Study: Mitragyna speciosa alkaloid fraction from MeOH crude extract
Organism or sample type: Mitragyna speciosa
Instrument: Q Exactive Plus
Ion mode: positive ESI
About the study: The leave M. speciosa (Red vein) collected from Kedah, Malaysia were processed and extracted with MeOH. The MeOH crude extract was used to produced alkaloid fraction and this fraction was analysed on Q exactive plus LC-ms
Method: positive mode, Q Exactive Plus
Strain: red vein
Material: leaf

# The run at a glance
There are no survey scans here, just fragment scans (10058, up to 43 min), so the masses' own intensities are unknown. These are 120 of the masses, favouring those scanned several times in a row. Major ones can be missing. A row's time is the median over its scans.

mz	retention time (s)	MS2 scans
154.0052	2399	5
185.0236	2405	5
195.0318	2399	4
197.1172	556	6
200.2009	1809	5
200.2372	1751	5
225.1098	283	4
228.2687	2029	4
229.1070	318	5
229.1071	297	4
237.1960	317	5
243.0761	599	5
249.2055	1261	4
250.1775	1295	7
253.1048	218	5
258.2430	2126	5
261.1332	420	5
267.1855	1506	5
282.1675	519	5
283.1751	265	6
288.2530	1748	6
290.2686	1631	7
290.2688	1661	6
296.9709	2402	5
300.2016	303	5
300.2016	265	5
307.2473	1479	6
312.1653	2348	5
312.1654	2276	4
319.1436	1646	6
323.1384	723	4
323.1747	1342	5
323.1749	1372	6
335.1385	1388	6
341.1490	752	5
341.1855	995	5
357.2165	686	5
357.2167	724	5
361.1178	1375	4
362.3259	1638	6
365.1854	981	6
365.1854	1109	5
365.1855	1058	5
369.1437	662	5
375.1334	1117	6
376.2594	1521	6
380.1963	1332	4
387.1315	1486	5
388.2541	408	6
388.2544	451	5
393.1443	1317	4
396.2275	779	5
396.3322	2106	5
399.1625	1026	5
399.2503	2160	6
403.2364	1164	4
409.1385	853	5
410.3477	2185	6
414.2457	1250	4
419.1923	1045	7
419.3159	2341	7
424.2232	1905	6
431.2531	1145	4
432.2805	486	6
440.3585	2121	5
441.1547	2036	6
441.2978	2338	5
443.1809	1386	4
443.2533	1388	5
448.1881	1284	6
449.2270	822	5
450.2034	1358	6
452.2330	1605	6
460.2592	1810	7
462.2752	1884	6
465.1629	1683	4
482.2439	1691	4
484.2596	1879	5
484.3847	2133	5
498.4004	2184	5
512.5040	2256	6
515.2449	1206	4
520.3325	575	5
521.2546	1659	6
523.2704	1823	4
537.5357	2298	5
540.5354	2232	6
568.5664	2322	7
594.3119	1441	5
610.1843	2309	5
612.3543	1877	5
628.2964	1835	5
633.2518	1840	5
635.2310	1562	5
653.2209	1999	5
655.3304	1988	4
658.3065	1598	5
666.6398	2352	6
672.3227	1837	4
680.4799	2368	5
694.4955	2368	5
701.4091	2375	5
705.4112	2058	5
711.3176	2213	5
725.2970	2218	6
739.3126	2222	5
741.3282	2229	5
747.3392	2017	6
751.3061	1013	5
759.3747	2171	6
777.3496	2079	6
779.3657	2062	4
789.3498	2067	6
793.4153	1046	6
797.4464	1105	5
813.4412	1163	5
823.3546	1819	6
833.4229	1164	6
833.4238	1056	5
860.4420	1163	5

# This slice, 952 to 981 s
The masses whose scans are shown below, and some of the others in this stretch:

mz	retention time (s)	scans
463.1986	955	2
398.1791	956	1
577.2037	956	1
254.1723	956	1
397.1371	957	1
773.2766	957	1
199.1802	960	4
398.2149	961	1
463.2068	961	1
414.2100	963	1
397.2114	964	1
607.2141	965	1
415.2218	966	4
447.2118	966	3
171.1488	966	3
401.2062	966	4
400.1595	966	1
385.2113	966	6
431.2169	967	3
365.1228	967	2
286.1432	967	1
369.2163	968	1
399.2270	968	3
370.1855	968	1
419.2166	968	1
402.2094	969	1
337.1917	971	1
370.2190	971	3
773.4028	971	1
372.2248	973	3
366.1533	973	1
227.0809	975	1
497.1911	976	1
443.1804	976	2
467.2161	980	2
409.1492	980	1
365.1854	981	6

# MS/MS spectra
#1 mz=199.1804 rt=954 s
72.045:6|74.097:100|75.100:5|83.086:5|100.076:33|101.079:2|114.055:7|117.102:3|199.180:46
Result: C11H23N2O+; most likely C11H22N2O as [M+H]+. No structure assigned. (p = 0.95). Class: Organic carbonic acids and derivatives.
Structure candidates for C11H22N2O [M+H]+, most likely first:
- 3-cyclohexyl-1,1-diethylurea, CCN(CC)C(=O)NC1CCCCC1 0.20
- none of these 0.80
Peaks:
- 72.045 = C3H6NO+
- 74.097 = C4H12N+
- 83.086 = C6H11+
- 100.076 = C5H10NO+
- 199.180 = C11H23N2O+ precursor

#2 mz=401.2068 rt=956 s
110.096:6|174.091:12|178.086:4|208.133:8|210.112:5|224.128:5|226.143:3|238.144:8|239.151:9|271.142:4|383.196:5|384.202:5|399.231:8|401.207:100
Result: C22H29N2O5+; most likely C22H28N2O5 as [M+H]+. No structure assigned. (p = 0.96).
Peaks:
- 110.096 = C7H12N+
- 174.091 = C11H12NO+
- 178.086 = C10H12NO2+
- 208.133 = C12H18NO2+
- 210.112 = C11H16NO3+
- 224.128 = C12H18NO3+
- 226.143 = C12H20NO3+
- 238.144 = C13H20NO3+
- 239.151 = C13H21NO3+•
- 271.142 = C13H21NO5+•
- 383.196 = C22H27N2O4+
- 384.202 = C22H28N2O4+•
- 401.207 = C22H29N2O5+ precursor

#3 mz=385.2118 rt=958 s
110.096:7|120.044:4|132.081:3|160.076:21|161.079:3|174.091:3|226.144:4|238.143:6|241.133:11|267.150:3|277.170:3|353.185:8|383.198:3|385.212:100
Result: Level 3: C22H28N2O4 | [M+H]+ | Isorhynchophylline or isomer | CCC1CN2CCC3(C(=O)Nc4ccccc43)C2CC1C(=COC)C(=O)OC. Class: Organoheterocyclic compounds > Indolizidines.
Peaks:
- 110.096 = C7H12N+
- 132.081 = C9H10N+
- 160.076 = C10H10NO+
- 226.144 = C12H20NO3+
- 241.133 = C15H17N2O+
- 267.150 = C17H19N2O+
- 353.185 = C21H25N2O3+
- 385.212 = C22H29N2O4+ precursor

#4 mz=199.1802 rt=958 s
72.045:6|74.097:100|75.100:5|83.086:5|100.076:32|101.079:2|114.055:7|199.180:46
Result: C11H23N2O+; most likely C11H22N2O as [M+H]+. No structure assigned. (p = 0.95). Class: Organic carbonic acids and derivatives.
Structure candidates for C11H22N2O [M+H]+, most likely first:
- 3-cyclohexyl-1,1-diethylurea, CCN(CC)C(=O)NC1CCCCC1 0.20
- none of these 0.80
Peaks:
- 72.045 = C3H6NO+
- 74.097 = C4H12N+
- 83.086 = C6H11+
- 100.076 = C5H10NO+
- 199.180 = C11H23N2O+ precursor

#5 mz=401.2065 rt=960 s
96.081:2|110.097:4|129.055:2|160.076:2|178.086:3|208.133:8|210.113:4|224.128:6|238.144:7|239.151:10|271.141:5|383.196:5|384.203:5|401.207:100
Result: C22H29N2O5+; most likely C22H28N2O5 as [M+H]+. No structure assigned. (p = 0.97).
Peaks:
- 96.081 = C6H10N+
- 110.097 = C7H12N+
- 129.055 = C6H9O3+
- 160.076 = C10H10NO+
- 178.086 = C10H12NO2+
- 208.133 = C12H18NO2+
- 210.113 = C11H16NO3+
- 224.128 = C12H18NO3+
- 238.144 = C13H20NO3+
- 239.151 = C13H21NO3+•
- 271.141 = C13H21NO5+•
- 383.196 = C22H27N2O4+
- 384.203 = C22H28N2O4+•
- 401.207 = C22H29N2O5+ precursor

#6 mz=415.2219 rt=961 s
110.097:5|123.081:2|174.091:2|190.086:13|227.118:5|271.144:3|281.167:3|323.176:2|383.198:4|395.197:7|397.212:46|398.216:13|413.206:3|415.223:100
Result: 7-Hydroxymitragynine, CCC1CN2CCC3(O)C(=Nc4cccc(OC)c43)C2CC1C(=COC)C(=O)OC or a close isomer (C23H30N2O5, [M+H]+). (p = 0.92).
Structure candidates for C23H30N2O5 [M+H]+, most likely first:
- 7-Hydroxymitragynine, CCC1CN2CCC3(O)C(=Nc4cccc(OC)c43)C2CC1C(=COC)C(=O)OC 0.16
- CCC1CN2CCC3C(=Nc4cccc(OC)c43)C2(O)CC1C(=COC)C(=O)OC 0.10
- C=CC1CN2CCC3(Nc4cccc(OC)c4C3O)C2CC1C(=COC)C(=O)OC (in silico) 0.03
- none of these 0.71
Peaks:
- 110.097 = C7H12N+
- 123.081 = C8H11O+
- 174.091 = C11H12NO+
- 190.086 = C11H12NO2+
- 227.118 = C14H15N2O+
- 271.144 = C16H19N2O2+
- 281.167 = C18H21N2O+
- 323.176 = C20H23N2O2+
- 383.198 = C22H27N2O4+
- 397.212 = C23H29N2O4+
- 415.223 = C23H31N2O5+ precursor

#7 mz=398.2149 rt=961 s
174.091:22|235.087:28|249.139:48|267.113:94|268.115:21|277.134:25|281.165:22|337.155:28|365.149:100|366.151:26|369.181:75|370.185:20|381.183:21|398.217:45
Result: Unassigned.

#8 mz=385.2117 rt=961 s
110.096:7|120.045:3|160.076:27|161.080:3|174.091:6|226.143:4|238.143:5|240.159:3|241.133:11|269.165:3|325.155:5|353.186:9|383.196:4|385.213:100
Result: C22H28N2O4, [M+H]+: Isorhynchophylline or an isomer (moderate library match). CCC1CN2CCC3(C(=O)Nc4ccccc43)C2CC1C(=COC)C(=O)OC. (Indolizidines).
Peaks:
- 110.096 = C7H12N+
- 160.076 = C10H10NO+
- 226.143 = C12H20NO3+
- 240.159 = C13H22NO3+
- 241.133 = C15H17N2O+
- 269.165 = C17H21N2O+
- 353.186 = C21H25N2O3+
- 385.213 = C22H29N2O4+ precursor

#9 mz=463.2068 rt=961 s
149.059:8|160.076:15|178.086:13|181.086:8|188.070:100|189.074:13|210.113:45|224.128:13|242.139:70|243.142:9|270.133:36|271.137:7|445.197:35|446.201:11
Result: Mass differences fit H2O to 445.197.

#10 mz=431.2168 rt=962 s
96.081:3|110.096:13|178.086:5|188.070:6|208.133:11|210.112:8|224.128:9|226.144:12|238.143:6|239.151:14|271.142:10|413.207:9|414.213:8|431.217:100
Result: C23H31N2O6+; most likely C23H30N2O6 as [M+H]+. No structure assigned. (p = 0.97).
Peaks:
- 96.081 = C6H10N+
- 110.096 = C7H12N+
- 178.086 = C10H12NO2+
- 188.070 = C11H10NO2+
- 208.133 = C12H18NO2+
- 210.112 = C11H16NO3+
- 224.128 = C12H18NO3+
- 226.144 = C12H20NO3+
- 238.143 = C13H20NO3+
- 239.151 = C13H21NO3+•
- 271.142 = C13H21NO5+•
- 413.207 = C23H29N2O5+
- 414.213 = C23H30N2O5+•
- 431.217 = C23H31N2O6+ precursor

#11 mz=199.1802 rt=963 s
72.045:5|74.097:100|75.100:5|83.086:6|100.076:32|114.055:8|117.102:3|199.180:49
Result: C11H23N2O+; most likely C11H22N2O as [M+H]+. No structure assigned. (p = 0.95). Class: Organic carbonic acids and derivatives.
Structure candidates for C11H22N2O [M+H]+, most likely first:
- 3-cyclohexyl-1,1-diethylurea, CCN(CC)C(=O)NC1CCCCC1 0.20
- none of these 0.80
Peaks:
- 72.045 = C3H6NO+
- 74.097 = C4H12N+
- 83.086 = C6H11+
- 100.076 = C5H10NO+
- 199.180 = C11H23N2O+ precursor

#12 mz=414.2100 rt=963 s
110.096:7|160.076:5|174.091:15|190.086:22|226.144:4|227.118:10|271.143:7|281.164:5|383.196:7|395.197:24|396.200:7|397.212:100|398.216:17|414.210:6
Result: Best ion formula, uncertain: C23H29N2O5+. The selected precursor is its M+1 isotope peak.

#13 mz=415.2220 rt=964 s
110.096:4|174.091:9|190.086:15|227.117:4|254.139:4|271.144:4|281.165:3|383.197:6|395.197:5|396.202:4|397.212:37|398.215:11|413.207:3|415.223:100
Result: 7-Hydroxymitragynine, CCC1CN2CCC3(O)C(=Nc4cccc(OC)c43)C2CC1C(=COC)C(=O)OC or a close isomer (C23H30N2O5, [M+H]+). (p = 0.93).
Structure candidates for C23H30N2O5 [M+H]+, most likely first:
- 7-Hydroxymitragynine, CCC1CN2CCC3(O)C(=Nc4cccc(OC)c43)C2CC1C(=COC)C(=O)OC 0.16
- CCC1CN2CCC3C(=Nc4cccc(OC)c43)C2(O)CC1C(=COC)C(=O)OC 0.10
- C=CC1CN2CCC3(Nc4cccc(OC)c4C3O)C2CC1C(=COC)C(=O)OC (in silico) 0.03
- none of these 0.71
Peaks:
- 110.096 = C7H12N+
- 174.091 = C11H12NO+
- 190.086 = C11H12NO2+
- 227.117 = C14H15N2O+
- 254.139 = C13H20NO4+
- 271.144 = C16H19N2O2+
- 281.165 = C18H21N2O+
- 383.197 = C22H27N2O4+
- 397.212 = C23H29N2O4+
- 415.223 = C23H31N2O5+ precursor

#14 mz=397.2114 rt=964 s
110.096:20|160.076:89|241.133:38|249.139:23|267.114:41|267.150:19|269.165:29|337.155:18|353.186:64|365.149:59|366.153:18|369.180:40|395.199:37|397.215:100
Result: Best ion formula, uncertain: C23H29N2O4+. Possibly formed in the source. (p = 0.69).
Peaks:
- 110.096 = C7H12N+
- 160.076 = C10H10NO+
- 241.133 = C15H17N2O+
- 249.139 = C17H17N2+
- 267.114 = C16H15N2O2+
- 267.150 = C17H19N2O+
- 269.165 = C17H21N2O+
- 337.155 = C20H21N2O3+
- 353.186 = C21H25N2O3+
- 369.180 = C21H25N2O4+
- 397.215 = C23H29N2O4+ precursor

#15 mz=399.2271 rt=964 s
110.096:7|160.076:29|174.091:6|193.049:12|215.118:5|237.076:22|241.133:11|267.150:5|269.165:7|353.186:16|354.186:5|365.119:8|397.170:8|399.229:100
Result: C23H31N2O4+; most likely C23H30N2O4 as [M+H]+. No structure assigned. (p = 0.94). Class: Indolizidines.
Peaks:
- 110.096 = C7H12N+
- 160.076 = C10H10NO+
- 174.091 = C11H12NO+
- 193.049 = C10H9O4+
- 215.118 = C13H15N2O+
- 241.133 = C15H17N2O+
- 267.150 = C17H19N2O+
- 269.165 = C17H21N2O+
- 353.186 = C21H25N2O3+
- 399.229 = C23H31N2O4+ precursor

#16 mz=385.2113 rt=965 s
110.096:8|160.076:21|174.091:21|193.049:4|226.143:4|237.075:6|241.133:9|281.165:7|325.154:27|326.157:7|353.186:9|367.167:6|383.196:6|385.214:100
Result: Ion formula C22H29N2O4+; adduct and structure open. (p = 0.95).
Peaks:
- 110.096 = C7H12N+
- 160.076 = C10H10NO+
- 174.091 = C11H12NO+
- 193.049 = C10H9O4+
- 226.143 = C12H20NO3+
- 241.133 = C15H17N2O+
- 281.165 = C18H21N2O+
- 325.154 = C19H21N2O3+
- 353.186 = C21H25N2O3+
- 385.214 = C22H29N2O4+ precursor

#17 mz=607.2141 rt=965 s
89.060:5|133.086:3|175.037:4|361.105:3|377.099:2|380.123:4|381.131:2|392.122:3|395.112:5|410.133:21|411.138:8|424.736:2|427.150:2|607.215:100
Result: Best ion formula, uncertain: C31H36NaO11+. (p = 0.69).
Structure candidates for C31H36O11 [M+Na]+, most likely first:
- buddlenol B, COc1cc(C(O)C(CO)Oc2c(OC)cc(C3Oc4c(OC)cc(C=CCO)cc4C3CO)cc2OC)ccc1O 0.17
- Hedyotol C, COc1cc(C(O)C(CO)Oc2c(OC)cc(C3OCC4C(c5ccc(O)c(OC)c5)OCC34)cc2OC)ccc1O 0.11
- COc1cc(C(O)C(OC)Oc2c(OC)cc(C3OCC4C(c5ccc(O)c(OC)c5)OCC34)cc2OC)ccc1O 0.05
- Ficusesquilignan A, COc1cc(C(O)C(CO)Oc2ccc(C3OCC4C(c5cc(OC)c(O)c(OC)c5)OCC34)cc2OC)ccc1O 0.05
- COc1cc(C(O)C(CO)Oc2c(OC)cc(C3OC(c4ccc(O)c(OC)c4)C4COCC34)cc2OC)ccc1O 0.04
- none of these 0.58
Peaks:
- 89.060 = C4H9O2+
- 133.086 = C6H13O3+
- 175.037 = C8H8NaO3+
- 377.099 = C20H18NaO6+
- 380.123 = C20H21NaO6+•
- 392.122 = C21H21NaO6+•
- 410.133 = C21H23NaO7+•
- 427.150 = C25H24NaO5+
- 607.215 = C31H36NaO11+ precursor

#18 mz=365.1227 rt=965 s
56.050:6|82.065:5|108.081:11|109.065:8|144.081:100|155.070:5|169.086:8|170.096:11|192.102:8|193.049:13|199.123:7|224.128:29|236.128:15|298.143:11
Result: Low-mass fragments fit 170.096 C12H12N+, 144.081 C10H10N+, 108.081 C7H10N+, 56.050 C3H6N+.

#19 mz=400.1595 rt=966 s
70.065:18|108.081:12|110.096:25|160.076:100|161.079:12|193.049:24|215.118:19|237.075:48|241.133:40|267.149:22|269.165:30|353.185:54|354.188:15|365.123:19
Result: Mass differences fit H2O + NH3 to 365.123. Low-mass fragments fit 110.096 C7H12N+, 108.081 C7H10N+, 70.065 C4H8N+. Commonly read as 70.065 (proline immonium), though other structures fit.

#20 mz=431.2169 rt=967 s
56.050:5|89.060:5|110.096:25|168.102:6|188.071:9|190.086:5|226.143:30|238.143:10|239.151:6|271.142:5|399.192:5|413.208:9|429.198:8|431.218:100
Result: C23H31N2O6+; most likely C23H30N2O6 as [M+H]+. No structure assigned. (p = 0.92).
Peaks:
- 56.050 = C3H6N+
- 110.096 = C7H12N+
- 168.102 = C9H14NO2+
- 188.071 = C11H10NO2+
- 190.086 = C11H12NO2+
- 226.143 = C12H20NO3+
- 238.143 = C13H20NO3+
- 239.151 = C13H21NO3+•
- 271.142 = C13H21NO5+•
- 399.192 = C22H27N2O5+
- 413.208 = C23H29N2O5+
- 431.218 = C23H31N2O6+ precursor

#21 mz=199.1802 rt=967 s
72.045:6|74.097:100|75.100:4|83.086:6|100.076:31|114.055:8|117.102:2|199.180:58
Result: C11H23N2O+; most likely C11H22N2O as [M+H]+. No structure assigned. (p = 0.95). Class: Organic carbonic acids and derivatives.
Structure candidates for C11H22N2O [M+H]+, most likely first:
- 3-cyclohexyl-1,1-diethylurea, CCN(CC)C(=O)NC1CCCCC1 0.20
- none of these 0.80
Peaks:
- 72.045 = C3H6NO+
- 74.097 = C4H12N+
- 83.086 = C6H11+
- 100.076 = C5H10NO+
- 199.180 = C11H23N2O+ precursor

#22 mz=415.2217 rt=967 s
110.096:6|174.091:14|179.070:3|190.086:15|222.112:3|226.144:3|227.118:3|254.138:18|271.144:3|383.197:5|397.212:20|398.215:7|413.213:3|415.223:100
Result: 7-Hydroxymitragynine, CCC1CN2CCC3(O)C(=Nc4cccc(OC)c43)C2CC1C(=COC)C(=O)OC or a close isomer (C23H30N2O5, [M+H]+). (p = 0.91).
Structure candidates for C23H30N2O5 [M+H]+, most likely first:
- 7-Hydroxymitragynine, CCC1CN2CCC3(O)C(=Nc4cccc(OC)c43)C2CC1C(=COC)C(=O)OC 0.16
- CCC1CN2CCC3C(=Nc4cccc(OC)c43)C2(O)CC1C(=COC)C(=O)OC 0.10
- C=CC1CN2CCC3(Nc4cccc(OC)c4C3O)C2CC1C(=COC)C(=O)OC (in silico) 0.03
- none of these 0.71
Peaks:
- 110.096 = C7H12N+
- 174.091 = C11H12NO+
- 179.070 = C10H11O3+
- 190.086 = C11H12NO2+
- 222.112 = C12H16NO3+
- 226.144 = C12H20NO3+
- 227.118 = C14H15N2O+
- 254.138 = C13H20NO4+
- 271.144 = C16H19N2O2+
- 383.197 = C22H27N2O4+
- 397.212 = C23H29N2O4+
- 415.223 = C23H31N2O5+ precursor

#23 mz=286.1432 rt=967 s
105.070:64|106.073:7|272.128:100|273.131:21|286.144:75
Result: C17H20NO3+; most likely C17H19NO3 as [M+H]+. No structure assigned. (p = 0.76).
Peaks:
- 105.070 = C8H9+
- 272.128 = C16H18NO3+
- 286.144 = C17H20NO3+ precursor

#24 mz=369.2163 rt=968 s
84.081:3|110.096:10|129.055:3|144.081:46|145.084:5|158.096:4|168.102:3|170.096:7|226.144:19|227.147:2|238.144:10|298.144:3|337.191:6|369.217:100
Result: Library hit: Hirsutine; C22H28N2O3; [M+H]+; CCC1CN2CCc3c([nH]c4ccccc34)C2CC1C(=COC)C(=O)OC. Compound class: Alkaloids and derivatives > Corynanthean-type alkaloids.
Peaks:
- 84.081 = C5H10N+ tetrahydropyridinium (piperidine type)
- 110.096 = C7H12N+
- 129.055 = C6H9O3+
- 144.081 = C10H10N+
- 158.096 = C11H12N+
- 168.102 = C9H14NO2+
- 170.096 = C12H12N+
- 226.144 = C12H20NO3+
- 238.144 = C13H20NO3+
- 298.144 = C18H20NO3+
- 337.191 = C21H25N2O2+
- 369.217 = C22H29N2O3+ precursor

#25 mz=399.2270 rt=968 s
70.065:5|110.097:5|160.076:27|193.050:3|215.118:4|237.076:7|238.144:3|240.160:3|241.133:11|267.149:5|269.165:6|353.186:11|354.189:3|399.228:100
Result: C23H31N2O4+; most likely C23H30N2O4 as [M+H]+. No structure assigned. (p = 0.97). Class: Indolizidines.
Peaks:
- 70.065 = C4H8N+
- 110.097 = C7H12N+
- 160.076 = C10H10NO+
- 193.050 = C10H9O4+
- 215.118 = C13H15N2O+
- 238.144 = C13H20NO3+
- 240.160 = C13H22NO3+
- 241.133 = C15H17N2O+
- 267.149 = C17H19N2O+
- 269.165 = C17H21N2O+
- 353.186 = C21H25N2O3+
- 399.228 = C23H31N2O4+ precursor

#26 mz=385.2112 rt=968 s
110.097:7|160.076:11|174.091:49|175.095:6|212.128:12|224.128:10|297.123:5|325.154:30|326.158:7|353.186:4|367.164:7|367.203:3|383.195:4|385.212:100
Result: Ion formula C22H29N2O4+; adduct and structure open. (p = 0.95).
Peaks:
- 110.097 = C7H12N+
- 160.076 = C10H10NO+
- 174.091 = C11H12NO+
- 212.128 = C11H18NO3+
- 224.128 = C12H18NO3+
- 297.123 = C17H17N2O3+
- 325.154 = C19H21N2O3+
- 353.186 = C21H25N2O3+
- 367.203 = C22H27N2O3+
- 385.212 = C22H29N2O4+ precursor

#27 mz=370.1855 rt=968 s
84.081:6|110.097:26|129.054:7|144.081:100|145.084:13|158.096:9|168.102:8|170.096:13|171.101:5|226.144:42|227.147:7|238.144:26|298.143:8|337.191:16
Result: Best ion formula, uncertain: C21H25N2O4+. The selected precursor is its M+1 isotope peak. (p = 0.57)

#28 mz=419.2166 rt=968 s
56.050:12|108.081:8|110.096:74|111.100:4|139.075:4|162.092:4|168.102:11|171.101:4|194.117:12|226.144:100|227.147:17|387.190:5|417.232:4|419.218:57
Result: Best ion formula, uncertain: C22H31N2O6+. Another ion of the same compound would help confirm this. (p = 0.81).
Peaks:
- 56.050 = C3H6N+
- 108.081 = C7H10N+
- 110.096 = C7H12N+
- 168.102 = C9H14NO2+
- 171.101 = C9H15O3+
- 194.117 = C11H16NO2+
- 226.144 = C12H20NO3+
- 387.190 = C21H27N2O5+
- 419.218 = C22H31N2O6+ precursor

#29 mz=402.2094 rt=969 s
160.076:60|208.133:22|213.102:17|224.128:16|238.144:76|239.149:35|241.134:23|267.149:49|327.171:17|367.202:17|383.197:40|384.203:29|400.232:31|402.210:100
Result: C22H29N2O5+; most likely C22H28N2O5 as [M+H]+. No structure assigned. The selected precursor is its M+1 isotope peak. (p = 0.79)

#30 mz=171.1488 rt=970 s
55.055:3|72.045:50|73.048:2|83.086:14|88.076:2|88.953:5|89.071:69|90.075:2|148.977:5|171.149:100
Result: C9H19N2O+; most likely C9H18N2O as [M+H]+. No structure assigned. (p = 0.89).
Structure candidates for C9H18N2O [M+H]+, most likely first:
- 3-Cyclohexyl-1,1-dimethylurea, CN(C)C(=O)NC1CCCCC1 0.14
- none of these 0.86
Peaks:
- 55.055 = C4H7+
- 72.045 = C3H6NO+
- 83.086 = C6H11+
- 89.071 = C3H9N2O+
- 171.149 = C9H19N2O+ precursor

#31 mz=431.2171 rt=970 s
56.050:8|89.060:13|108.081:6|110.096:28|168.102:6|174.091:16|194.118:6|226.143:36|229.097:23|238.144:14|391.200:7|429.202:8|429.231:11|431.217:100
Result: Tentatively CCC1CN2CCC3(OO)C(=Nc4cccc(OC)c43)C2CC1C(=COC)C(=O)OC or a related isomer (C23H30N2O6, [M+H]+). (p = 0.51).
Peaks:
- 56.050 = C3H6N+
- 108.081 = C7H10N+
- 110.096 = C7H12N+
- 168.102 = C9H14NO2+
- 174.091 = C11H12NO+
- 194.118 = C11H16NO2+
- 226.143 = C12H20NO3+
- 229.097 = C13H13N2O2+
- 238.144 = C13H20NO3+
- 391.200 = C21H29NO6+•
- 431.217 = C23H31N2O6+ precursor

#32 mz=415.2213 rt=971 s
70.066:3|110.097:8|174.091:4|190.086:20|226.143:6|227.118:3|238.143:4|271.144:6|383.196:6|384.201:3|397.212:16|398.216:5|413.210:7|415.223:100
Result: 7-Hydroxymitragynine, CCC1CN2CCC3(O)C(=Nc4cccc(OC)c43)C2CC1C(=COC)C(=O)OC or a close isomer (C23H30N2O5, [M+H]+). (p = 0.92).
Structure candidates for C23H30N2O5 [M+H]+, most likely first:
- 7-Hydroxymitragynine, CCC1CN2CCC3(O)C(=Nc4cccc(OC)c43)C2CC1C(=COC)C(=O)OC 0.16
- CCC1CN2CCC3C(=Nc4cccc(OC)c43)C2(O)CC1C(=COC)C(=O)OC 0.10
- C=CC1CN2CCC3(Nc4cccc(OC)c4C3O)C2CC1C(=COC)C(=O)OC (in silico) 0.03
- none of these 0.71
Peaks:
- 70.066 = C4H8N+
- 110.097 = C7H12N+
- 174.091 = C11H12NO+
- 190.086 = C11H12NO2+
- 226.143 = C12H20NO3+
- 227.118 = C14H15N2O+
- 238.143 = C13H20NO3+
- 271.144 = C16H19N2O2+
- 383.196 = C22H27N2O4+
- 397.212 = C23H29N2O4+
- 415.223 = C23H31N2O5+ precursor

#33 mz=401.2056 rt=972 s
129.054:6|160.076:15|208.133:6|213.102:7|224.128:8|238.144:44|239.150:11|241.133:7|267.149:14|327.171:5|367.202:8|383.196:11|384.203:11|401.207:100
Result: C22H29N2O5+; most likely C22H28N2O5 as [M+H]+. No structure assigned. (p = 0.95).
Peaks:
- 129.054 = C6H9O3+
- 160.076 = C10H10NO+
- 208.133 = C12H18NO2+
- 213.102 = C13H13N2O+
- 224.128 = C12H18NO3+
- 238.144 = C13H20NO3+
- 241.133 = C15H17N2O+
- 267.149 = C17H19N2O+
- 327.171 = C19H23N2O3+
- 383.196 = C22H27N2O4+
- 384.203 = C22H28N2O4+•
- 401.207 = C22H29N2O5+ precursor

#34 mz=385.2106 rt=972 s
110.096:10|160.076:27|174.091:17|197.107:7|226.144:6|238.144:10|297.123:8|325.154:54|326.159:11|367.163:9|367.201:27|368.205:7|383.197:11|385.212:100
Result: Ion formula C22H29N2O4+; adduct and structure open. (p = 0.95).
Peaks:
- 110.096 = C7H12N+
- 160.076 = C10H10NO+
- 174.091 = C11H12NO+
- 197.107 = C13H13N2+
- 226.144 = C12H20NO3+
- 238.144 = C13H20NO3+
- 297.123 = C17H17N2O3+
- 325.154 = C19H21N2O3+
- 367.201 = C22H27N2O3+
- 385.212 = C22H29N2O4+ precursor

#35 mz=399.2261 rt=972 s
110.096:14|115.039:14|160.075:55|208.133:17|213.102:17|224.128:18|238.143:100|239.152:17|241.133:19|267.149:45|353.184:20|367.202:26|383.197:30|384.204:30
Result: Mass differences fit C2H6O to 353.184. Low-mass fragments fit 115.039 C5H7O3+, 110.096 C7H12N+. Formula candidates: C23H31N2O4+, score 0.13.

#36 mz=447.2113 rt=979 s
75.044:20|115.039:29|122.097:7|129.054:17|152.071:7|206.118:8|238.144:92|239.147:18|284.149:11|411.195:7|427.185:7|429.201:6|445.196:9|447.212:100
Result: Low-mass fragments fit 122.097 C8H12N+, 115.039 C5H7O3+, 75.044 C3H7O2+.

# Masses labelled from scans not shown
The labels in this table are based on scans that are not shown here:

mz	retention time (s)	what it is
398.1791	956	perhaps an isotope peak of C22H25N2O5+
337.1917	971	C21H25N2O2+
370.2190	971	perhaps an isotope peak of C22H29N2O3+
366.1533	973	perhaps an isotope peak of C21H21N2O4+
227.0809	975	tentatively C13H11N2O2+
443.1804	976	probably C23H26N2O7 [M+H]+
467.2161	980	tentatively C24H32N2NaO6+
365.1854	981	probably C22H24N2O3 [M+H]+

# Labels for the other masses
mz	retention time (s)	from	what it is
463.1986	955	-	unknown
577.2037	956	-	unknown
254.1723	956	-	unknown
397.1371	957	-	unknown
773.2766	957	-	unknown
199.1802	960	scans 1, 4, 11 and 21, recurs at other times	probably C11H22N2O [M+H]+ (perhaps background, or a peak's tail)
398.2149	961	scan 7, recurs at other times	unknown (perhaps background, or a peak's tail)
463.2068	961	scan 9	unknown
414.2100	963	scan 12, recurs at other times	perhaps an isotope peak of C23H29N2O5+ (perhaps background, or a peak's tail)
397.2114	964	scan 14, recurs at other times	tentatively C23H29N2O4+ (perhaps background, or a peak's tail)
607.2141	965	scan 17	tentatively C31H36NaO11+
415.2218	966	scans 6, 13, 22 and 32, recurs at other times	7-Hydroxymitragynine or an isomer, C23H30N2O5 [M+H]+ (perhaps background, or a peak's tail)
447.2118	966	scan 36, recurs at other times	unknown (perhaps background, or a peak's tail)
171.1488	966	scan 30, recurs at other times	probably C9H18N2O [M+H]+ (perhaps background, or a peak's tail)
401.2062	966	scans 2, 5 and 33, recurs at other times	probably C22H28N2O5 [M+H]+ (perhaps background, or a peak's tail)
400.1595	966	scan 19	unknown
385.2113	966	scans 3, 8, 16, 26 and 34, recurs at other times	tentatively Isorhynchophylline or an isomer, C22H28N2O4 [M+H]+ (perhaps background, or a peak's tail)
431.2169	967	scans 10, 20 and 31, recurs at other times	tentatively CCC1CN2CCC3(OO)C(=Nc4cccc(OC)c43)C2CC1C(=COC)C(=O)OC or an isomer, C23H30N2O6 [M+H]+ (perhaps background, or a peak's tail)
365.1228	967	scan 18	unknown
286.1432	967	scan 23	probably C17H19NO3 [M+H]+
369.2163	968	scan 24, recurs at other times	putatively Hirsutine, C22H28N2O3 [M+H]+ (perhaps background, or a peak's tail)
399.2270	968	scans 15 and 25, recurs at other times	probably C23H30N2O4 [M+H]+ (perhaps background, or a peak's tail)
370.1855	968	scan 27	perhaps an isotope peak of C21H25N2O4+
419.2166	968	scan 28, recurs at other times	tentatively C22H31N2O6+ (perhaps background, or a peak's tail)
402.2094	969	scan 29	perhaps an isotope peak of C22H29N2O5+
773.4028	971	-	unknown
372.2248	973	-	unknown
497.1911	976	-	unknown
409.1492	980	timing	probably [M+2Na-H]+ of the molecule that gives 365.1854 (C22H24N2O3)

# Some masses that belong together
- At 981 s, 2 masses probably come from one molecule, C22H24N2O3: 365.1854 [M+H]+ and 409.1492 [M+2Na-H]+.